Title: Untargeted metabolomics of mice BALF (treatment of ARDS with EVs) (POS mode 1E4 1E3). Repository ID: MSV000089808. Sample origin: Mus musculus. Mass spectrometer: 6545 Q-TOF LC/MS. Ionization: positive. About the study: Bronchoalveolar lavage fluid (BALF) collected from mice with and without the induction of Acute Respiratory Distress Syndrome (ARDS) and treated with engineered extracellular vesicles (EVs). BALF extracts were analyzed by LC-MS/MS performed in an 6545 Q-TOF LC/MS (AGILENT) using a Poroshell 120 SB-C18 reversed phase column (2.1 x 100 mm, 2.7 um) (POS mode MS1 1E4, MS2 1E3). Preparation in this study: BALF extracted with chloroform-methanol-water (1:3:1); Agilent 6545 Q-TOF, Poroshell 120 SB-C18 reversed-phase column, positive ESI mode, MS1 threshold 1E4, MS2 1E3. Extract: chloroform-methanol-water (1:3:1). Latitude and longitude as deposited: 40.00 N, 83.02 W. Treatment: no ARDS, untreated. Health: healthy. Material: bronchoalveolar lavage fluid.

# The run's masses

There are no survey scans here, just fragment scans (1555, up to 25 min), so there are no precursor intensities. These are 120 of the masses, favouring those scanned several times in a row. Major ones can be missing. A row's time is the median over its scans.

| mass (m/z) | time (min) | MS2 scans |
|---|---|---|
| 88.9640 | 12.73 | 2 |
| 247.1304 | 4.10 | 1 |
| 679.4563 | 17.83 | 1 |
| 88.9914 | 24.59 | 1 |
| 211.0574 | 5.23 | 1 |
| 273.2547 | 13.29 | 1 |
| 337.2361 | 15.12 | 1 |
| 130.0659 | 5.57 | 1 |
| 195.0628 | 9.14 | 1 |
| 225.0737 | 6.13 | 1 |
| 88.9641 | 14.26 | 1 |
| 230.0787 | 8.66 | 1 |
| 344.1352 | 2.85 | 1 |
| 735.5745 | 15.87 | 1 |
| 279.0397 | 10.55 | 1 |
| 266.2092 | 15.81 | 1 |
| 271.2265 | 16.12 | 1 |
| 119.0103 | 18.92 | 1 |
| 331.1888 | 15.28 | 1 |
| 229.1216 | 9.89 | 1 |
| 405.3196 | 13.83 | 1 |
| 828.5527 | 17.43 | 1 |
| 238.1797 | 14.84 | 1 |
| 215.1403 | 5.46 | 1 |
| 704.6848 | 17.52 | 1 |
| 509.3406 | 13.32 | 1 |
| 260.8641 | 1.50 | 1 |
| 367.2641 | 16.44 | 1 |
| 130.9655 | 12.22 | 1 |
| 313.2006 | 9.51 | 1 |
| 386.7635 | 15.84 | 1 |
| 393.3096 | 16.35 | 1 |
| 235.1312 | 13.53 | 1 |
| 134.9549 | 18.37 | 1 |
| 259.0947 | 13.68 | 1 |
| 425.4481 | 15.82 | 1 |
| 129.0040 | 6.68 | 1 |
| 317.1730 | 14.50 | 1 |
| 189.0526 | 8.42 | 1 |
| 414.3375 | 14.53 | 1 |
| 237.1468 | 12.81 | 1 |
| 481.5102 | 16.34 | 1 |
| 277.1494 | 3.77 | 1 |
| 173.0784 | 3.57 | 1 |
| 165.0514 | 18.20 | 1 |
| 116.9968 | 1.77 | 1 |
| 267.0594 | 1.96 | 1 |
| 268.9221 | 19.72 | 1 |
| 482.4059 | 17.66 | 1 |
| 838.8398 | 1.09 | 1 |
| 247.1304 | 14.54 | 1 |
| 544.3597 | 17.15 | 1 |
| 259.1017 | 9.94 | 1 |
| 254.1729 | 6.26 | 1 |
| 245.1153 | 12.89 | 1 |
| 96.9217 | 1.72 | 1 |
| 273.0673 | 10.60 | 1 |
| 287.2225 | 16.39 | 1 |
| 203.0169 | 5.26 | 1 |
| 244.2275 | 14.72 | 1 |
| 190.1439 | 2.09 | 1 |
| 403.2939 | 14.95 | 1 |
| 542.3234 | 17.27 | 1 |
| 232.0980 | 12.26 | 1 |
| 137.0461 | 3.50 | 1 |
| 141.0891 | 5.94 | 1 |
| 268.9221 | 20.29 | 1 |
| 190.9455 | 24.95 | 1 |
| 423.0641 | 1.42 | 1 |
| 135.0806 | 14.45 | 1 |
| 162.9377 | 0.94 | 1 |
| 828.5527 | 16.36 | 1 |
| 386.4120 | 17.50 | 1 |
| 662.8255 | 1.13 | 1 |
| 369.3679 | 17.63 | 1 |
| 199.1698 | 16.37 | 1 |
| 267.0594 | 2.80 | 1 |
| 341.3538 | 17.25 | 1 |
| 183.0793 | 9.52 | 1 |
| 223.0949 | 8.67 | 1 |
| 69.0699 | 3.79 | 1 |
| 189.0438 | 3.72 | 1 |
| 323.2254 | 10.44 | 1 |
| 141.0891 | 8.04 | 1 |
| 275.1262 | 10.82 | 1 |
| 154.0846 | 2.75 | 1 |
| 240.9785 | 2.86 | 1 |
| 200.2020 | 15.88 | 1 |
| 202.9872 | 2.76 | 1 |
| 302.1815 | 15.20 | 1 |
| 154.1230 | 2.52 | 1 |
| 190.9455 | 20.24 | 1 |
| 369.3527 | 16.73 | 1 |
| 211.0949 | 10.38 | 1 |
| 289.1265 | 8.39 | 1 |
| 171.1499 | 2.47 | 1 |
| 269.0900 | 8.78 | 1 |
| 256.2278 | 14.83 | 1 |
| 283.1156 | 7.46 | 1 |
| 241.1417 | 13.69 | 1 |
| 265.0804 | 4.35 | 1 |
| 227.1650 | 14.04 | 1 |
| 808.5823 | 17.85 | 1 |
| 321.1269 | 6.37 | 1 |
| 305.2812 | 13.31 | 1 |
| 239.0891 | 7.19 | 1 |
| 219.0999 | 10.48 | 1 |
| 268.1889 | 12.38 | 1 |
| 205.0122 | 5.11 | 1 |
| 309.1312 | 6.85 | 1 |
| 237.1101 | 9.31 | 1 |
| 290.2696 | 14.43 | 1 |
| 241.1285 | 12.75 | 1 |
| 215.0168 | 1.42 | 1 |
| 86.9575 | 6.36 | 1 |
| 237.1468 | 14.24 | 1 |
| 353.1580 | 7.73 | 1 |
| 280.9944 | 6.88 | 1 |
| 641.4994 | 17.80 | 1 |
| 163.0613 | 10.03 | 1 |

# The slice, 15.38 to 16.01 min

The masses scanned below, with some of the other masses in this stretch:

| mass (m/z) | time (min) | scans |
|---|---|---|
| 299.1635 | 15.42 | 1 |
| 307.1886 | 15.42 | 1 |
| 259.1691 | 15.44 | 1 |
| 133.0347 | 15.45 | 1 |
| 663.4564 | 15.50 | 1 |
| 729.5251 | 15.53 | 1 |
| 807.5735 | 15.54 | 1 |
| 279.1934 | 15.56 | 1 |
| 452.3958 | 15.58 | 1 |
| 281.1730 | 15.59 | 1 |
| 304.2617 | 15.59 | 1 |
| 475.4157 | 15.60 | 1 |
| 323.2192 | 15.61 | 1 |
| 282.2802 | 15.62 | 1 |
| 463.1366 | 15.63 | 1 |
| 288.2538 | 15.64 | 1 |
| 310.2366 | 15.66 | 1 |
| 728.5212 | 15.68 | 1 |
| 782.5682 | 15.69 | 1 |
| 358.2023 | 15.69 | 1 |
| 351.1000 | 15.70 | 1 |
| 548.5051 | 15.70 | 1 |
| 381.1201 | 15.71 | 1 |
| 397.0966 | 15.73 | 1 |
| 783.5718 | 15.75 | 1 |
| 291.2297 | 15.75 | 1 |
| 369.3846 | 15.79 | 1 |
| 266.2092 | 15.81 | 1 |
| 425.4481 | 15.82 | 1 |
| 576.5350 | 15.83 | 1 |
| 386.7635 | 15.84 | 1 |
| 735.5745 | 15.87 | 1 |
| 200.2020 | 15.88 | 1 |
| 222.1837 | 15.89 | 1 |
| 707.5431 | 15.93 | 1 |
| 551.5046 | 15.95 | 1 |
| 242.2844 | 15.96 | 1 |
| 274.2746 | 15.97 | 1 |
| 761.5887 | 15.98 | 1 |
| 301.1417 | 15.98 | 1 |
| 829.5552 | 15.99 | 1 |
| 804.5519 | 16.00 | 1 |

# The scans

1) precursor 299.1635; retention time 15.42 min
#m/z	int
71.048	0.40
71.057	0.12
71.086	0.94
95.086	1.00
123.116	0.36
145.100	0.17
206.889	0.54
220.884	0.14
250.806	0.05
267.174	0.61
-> No confident formula. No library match.

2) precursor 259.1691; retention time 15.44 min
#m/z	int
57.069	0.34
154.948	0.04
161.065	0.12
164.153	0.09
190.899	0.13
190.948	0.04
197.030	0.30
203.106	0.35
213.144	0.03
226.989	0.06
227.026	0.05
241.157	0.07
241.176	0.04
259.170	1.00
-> Precursor loses C4H8 to 203.106. No confident formula. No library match.

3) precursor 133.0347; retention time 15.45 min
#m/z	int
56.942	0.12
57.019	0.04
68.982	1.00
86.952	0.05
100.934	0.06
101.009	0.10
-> Probably not a sample metabolite as such: magnesium adduct ion, MgC3H9O4+.

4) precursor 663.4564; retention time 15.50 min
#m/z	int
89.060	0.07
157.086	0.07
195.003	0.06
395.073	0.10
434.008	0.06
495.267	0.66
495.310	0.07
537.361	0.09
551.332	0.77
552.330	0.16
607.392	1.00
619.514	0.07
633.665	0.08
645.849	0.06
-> Likely Tris(2,4-di-tert-butylphenyl)phosphate, CC(C)(C)c1ccc(OP(=O)(Oc2ccc(C(C)(C)C)cc2C(C)(C)C)Oc2ccc(C(C)(C)C)cc2C(C)(C)C)c(C(C)(C)C)c1 (C42H63O4P, [M+H]+). A better scan would help confirm this.
Peaks: 495.267 C30H40O4P+ | 607.392 C38H56O4P+ (C4H8 lost)
Ranked candidates for C42H63O4P [M+H]+: Tris(2,4-di-tert-butylphenyl)phosphate, CC(C)(C)c1ccc(OP(=O)(Oc2ccc(C(C)(C)C)cc2C(C)(C)C)Oc2ccc(C(C)(C)C)cc2C(C)(C)C)c(C(C)(C)C)c1 (0.72) | tris(3,5-ditert-butylphenyl) phosphate, CC(C)(C)c1cc(OP(=O)(Oc2cc(C(C)(C)C)cc(C(C)(C)C)c2)Oc2cc(C(C)(C)C)cc(C(C)(C)C)c2)cc(C(C)(C)C)c1 (0.04) | none of these (0.24)

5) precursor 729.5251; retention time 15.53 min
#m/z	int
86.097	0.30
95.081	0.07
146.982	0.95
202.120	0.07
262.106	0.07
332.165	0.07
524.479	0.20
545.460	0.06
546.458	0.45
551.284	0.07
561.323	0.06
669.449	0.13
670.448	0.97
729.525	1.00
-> Tentative composition C38H76NNaO8P+. Likely class: Glycerophospholipids. What was isolated is the M+1 isotope of that ion.

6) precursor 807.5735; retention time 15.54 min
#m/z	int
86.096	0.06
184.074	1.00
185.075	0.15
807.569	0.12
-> A weak lead: PC 38:6, C46H80NO8P, [M+H]+. What was isolated is the M+1 isotope of that ion.

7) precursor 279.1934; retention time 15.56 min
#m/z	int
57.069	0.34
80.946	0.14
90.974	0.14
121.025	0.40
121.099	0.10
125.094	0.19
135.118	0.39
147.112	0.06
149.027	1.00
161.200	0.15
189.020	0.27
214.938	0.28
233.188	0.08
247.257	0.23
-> Tentative composition C15H28NaO3+. Another ion of the same compound would help confirm this. Some main peaks are unassigned, so the spectrum may be mixed.

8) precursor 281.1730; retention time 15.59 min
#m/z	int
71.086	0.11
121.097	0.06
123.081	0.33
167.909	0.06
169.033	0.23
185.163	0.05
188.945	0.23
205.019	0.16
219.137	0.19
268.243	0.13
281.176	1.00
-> No confident formula. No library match.

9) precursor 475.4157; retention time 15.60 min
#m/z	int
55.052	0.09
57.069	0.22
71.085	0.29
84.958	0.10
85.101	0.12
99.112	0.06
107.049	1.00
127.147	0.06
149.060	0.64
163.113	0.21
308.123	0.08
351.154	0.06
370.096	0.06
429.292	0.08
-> No confident formula. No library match.

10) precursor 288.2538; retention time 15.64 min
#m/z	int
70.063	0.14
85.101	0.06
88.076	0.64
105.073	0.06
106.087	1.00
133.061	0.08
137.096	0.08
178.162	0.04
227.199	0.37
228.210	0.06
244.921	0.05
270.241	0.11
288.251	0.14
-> Lauryl diethanolamide, C16H33NO3, [M+H]+, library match (level 2). SMILES CCCCCCCCCCCC(=O)N(CCO)CCO Branching and double-bond position are not determined by this spectrum. Class: Lipids and lipid-like molecules > Fatty Acyls.
Peaks: 85.101 C6H13+ | 88.076 C4H10NO+ | 106.087 C4H12NO2+ | 288.251 C16H34NO3+ (precursor)

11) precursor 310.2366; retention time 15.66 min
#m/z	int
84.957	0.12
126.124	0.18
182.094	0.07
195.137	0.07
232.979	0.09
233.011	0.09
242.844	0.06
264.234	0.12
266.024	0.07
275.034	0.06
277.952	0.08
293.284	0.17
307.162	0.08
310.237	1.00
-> Elutes with scan 10, and the two masses fit one molecule, C16H33NO3, as [M+H]+ there and [M+Na]+ here. That would make the ion C16H33NNaO3+.

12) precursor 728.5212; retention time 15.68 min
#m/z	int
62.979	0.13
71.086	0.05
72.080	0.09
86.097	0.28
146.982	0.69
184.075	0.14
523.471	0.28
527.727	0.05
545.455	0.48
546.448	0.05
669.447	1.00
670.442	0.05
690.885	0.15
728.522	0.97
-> Likely formula C38H76NO8P ([M+Na]+, ion C38H76NNaO8P+). Likely class: Glycerophospholipids.
Peaks: 71.086 C5H11+ | 72.080 C4H10N+ | 86.097 C5H12N+ | 146.982 C2H5NaO4P+ | 545.455 C33H62NaO4+ | 546.448 C32H61NNaO4+ | 669.447 C35H67NaO8P+ (C3H9N lost) | 670.442 C34H66NNaO8P+ (C4H10 lost) | 728.522 C38H76NNaO8P+ (precursor)

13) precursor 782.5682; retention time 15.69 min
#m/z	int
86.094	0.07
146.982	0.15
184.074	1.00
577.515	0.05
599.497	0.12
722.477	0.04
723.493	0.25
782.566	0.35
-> Tentative composition C42H82NNaO8P+.
Peaks: 146.982 C2H5NaO4P+ | 723.493 C39H73NaO8P+ (C3H9N lost) | 782.566 C42H82NNaO8P+ (precursor)

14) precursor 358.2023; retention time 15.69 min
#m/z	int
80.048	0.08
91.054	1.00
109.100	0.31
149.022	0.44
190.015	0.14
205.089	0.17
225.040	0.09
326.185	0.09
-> Tentative composition C21H28NO4+. A better scan would help confirm this.
Peaks: 91.054 C7H7+

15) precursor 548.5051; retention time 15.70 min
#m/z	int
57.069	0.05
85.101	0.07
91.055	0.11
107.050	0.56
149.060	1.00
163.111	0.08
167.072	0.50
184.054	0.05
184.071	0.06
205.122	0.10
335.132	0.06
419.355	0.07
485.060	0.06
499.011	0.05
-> Likely Irganox 1076, CCCCCCCCCCCCCCCCCCOC(=O)CCc1cc(C(C)(C)C)c(O)c(C(C)(C)C)c1 or a close isomer (C35H62O3, [M+NH4]+). Likely class: Fatty Acyls. A better scan would help confirm this.
Peaks: 85.101 C6H13+ | 107.050 C7H7O+ | 149.060 C9H9O2+

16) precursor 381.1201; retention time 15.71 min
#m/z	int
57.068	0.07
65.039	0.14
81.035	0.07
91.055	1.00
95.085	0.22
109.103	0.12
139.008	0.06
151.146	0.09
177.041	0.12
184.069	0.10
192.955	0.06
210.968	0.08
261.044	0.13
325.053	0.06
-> Tentative composition C19H25O4S2+.
Peaks: 65.039 C5H5+ | 91.055 C7H7+ | 95.085 C7H11+ | 177.041 C7H13OS2+
Ranked candidates for C19H24O4S2 [M+H]+: 5,5-bis(benzylsulfanyl)pentane-1,2,3,4-tetrol, OCC(O)C(O)C(O)C(SCc1ccccc1)SCc1ccccc1 (0.39) | none of these (0.61)

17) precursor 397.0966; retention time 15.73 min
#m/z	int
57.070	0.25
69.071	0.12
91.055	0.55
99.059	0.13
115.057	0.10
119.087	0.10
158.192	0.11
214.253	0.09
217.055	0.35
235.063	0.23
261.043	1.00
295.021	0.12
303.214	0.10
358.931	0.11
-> No confident formula. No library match.

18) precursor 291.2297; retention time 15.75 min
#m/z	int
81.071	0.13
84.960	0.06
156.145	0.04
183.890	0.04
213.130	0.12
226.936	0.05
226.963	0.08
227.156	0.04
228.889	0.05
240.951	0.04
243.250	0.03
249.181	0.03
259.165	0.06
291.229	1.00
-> Tentative composition C17H32NaO2+. Another ion of the same compound would help confirm this.

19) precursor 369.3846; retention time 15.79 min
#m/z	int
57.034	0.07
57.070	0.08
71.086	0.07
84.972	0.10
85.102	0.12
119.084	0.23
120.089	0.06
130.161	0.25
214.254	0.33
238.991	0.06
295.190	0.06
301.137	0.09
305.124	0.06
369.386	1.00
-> Tentative composition C23H49N2O+.

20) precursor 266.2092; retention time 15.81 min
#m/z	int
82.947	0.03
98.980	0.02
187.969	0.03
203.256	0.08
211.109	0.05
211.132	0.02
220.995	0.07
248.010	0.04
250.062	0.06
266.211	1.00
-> Tentative composition C14H29NNaO2+. Another ion of the same compound would help confirm this.

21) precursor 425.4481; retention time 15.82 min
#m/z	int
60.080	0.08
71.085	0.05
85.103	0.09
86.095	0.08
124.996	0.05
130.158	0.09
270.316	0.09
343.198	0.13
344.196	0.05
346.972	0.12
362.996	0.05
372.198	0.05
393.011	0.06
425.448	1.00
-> No confident formula. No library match.

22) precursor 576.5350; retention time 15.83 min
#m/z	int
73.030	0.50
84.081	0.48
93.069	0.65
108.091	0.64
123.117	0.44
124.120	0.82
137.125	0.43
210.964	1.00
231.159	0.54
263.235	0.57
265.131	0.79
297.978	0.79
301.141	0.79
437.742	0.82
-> No confident formula. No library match.

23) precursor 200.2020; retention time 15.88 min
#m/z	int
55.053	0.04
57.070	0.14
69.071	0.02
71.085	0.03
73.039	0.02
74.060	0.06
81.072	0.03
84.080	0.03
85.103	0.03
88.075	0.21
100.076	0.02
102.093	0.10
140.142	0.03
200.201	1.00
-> Likely Dodecanamide, CCCCCCCCCCCC(N)=O or a close isomer (C12H25NO, [M+H]+). Likely class: Fatty Acyls.
Peaks: 57.070 C4H9+ | 69.071 C5H9+ | 71.085 C5H11+ | 74.060 C3H8NO+ | 84.080 C5H10N+ | 88.075 C4H10NO+ | 100.076 C5H10NO+ | 200.201 C12H26NO+ (precursor)

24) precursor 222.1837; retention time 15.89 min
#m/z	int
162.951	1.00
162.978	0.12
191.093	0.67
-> Comes out with scan 23, and the two masses fit one molecule, C12H25NO, as [M+H]+ there and [M+Na]+ here. So this ion is probably C12H25NNaO+.

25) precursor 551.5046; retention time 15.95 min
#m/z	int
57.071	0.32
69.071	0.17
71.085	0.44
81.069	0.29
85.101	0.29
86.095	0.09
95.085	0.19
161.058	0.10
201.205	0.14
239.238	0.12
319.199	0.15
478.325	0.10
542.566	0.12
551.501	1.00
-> No confident formula. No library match.

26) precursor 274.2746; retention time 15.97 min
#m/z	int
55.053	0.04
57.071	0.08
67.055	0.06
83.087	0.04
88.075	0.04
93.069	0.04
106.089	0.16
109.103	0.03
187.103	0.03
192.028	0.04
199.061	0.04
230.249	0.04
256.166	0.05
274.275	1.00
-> Tentative composition C16H36NO2+.

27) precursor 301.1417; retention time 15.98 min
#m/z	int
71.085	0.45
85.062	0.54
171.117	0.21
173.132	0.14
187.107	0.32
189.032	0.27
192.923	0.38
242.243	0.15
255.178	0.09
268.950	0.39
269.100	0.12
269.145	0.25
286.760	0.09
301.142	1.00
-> Tentative composition C16H22NaO4+. A better scan would help confirm this.

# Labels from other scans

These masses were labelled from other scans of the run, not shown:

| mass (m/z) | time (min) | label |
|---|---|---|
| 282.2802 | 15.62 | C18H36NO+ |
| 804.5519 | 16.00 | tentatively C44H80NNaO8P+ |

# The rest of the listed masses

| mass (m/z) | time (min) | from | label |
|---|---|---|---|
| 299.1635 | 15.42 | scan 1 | no label |
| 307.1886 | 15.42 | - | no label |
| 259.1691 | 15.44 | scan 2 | no label |
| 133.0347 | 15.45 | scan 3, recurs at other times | probably a magnesium adduct ion (perhaps background, or a peak's tail) |
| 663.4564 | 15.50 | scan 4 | likely Tris(2,4-di-tert-butylphenyl)phosphate, C42H63O4P [M+H]+, usually a lab contaminant |
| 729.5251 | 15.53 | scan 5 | perhaps an isotope peak of C38H76NNaO8P+ |
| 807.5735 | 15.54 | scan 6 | perhaps an isotope peak of C46H81NO8P+ |
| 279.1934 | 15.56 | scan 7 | tentatively C15H28NaO3+ (the spectrum may be mixed) |
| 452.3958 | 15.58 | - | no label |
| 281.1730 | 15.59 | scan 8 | no label |
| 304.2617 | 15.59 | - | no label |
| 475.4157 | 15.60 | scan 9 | no label |
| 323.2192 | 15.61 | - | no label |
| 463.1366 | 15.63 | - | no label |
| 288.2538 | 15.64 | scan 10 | putatively Lauryl diethanolamide or an isomer, C16H33NO3 [M+H]+, usually a lab contaminant |
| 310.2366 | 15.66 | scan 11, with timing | probably [M+Na]+ of the molecule that gives 288.2538 (putatively Lauryl diethanolamide or an isomer), usually a lab contaminant |
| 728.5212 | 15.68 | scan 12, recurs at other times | probably C38H76NO8P [M+Na]+ (perhaps background, or a peak's tail) |
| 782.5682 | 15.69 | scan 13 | tentatively C42H82NNaO8P+ |
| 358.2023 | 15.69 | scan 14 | tentatively C21H28NO4+ |
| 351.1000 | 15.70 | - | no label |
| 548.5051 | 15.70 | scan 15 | likely Irganox 1076 or an isomer, C35H62O3 [M+NH4]+, usually a lab contaminant |
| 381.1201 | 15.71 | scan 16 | tentatively C19H25O4S2+ |
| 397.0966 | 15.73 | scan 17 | no label |
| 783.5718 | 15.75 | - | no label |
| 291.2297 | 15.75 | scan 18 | tentatively C17H32NaO2+ |
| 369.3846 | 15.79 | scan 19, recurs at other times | tentatively C23H49N2O+ (perhaps background, or a peak's tail) |
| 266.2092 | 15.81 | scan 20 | tentatively C14H29NNaO2+ |
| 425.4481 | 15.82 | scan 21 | no label |
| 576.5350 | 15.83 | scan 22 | no label |
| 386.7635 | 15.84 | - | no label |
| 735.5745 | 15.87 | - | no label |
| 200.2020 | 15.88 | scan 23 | likely Dodecanamide or an isomer, C12H25NO [M+H]+, usually a lab contaminant |
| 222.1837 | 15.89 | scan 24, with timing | probably [M+Na]+ of the molecule that gives 200.2020 (likely Dodecanamide or an isomer), usually a lab contaminant |
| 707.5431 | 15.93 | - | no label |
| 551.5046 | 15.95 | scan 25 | no label |
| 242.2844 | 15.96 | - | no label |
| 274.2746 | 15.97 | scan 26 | tentatively C16H36NO2+ |
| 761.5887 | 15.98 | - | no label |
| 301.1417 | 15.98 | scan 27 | tentatively C16H22NaO4+ |
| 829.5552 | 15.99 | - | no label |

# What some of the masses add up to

- At 15.64 min, 2 masses probably come from one molecule, putatively Lauryl diethanolamide or an isomer (C16H33NO3), usually a lab contaminant: 288.2538 [M+H]+ and 310.2366 [M+Na]+.
- At 15.88 min, 2 masses probably come from one molecule, likely Dodecanamide or an isomer (C12H25NO), usually a lab contaminant: 200.2020 [M+H]+ and 222.1837 [M+Na]+.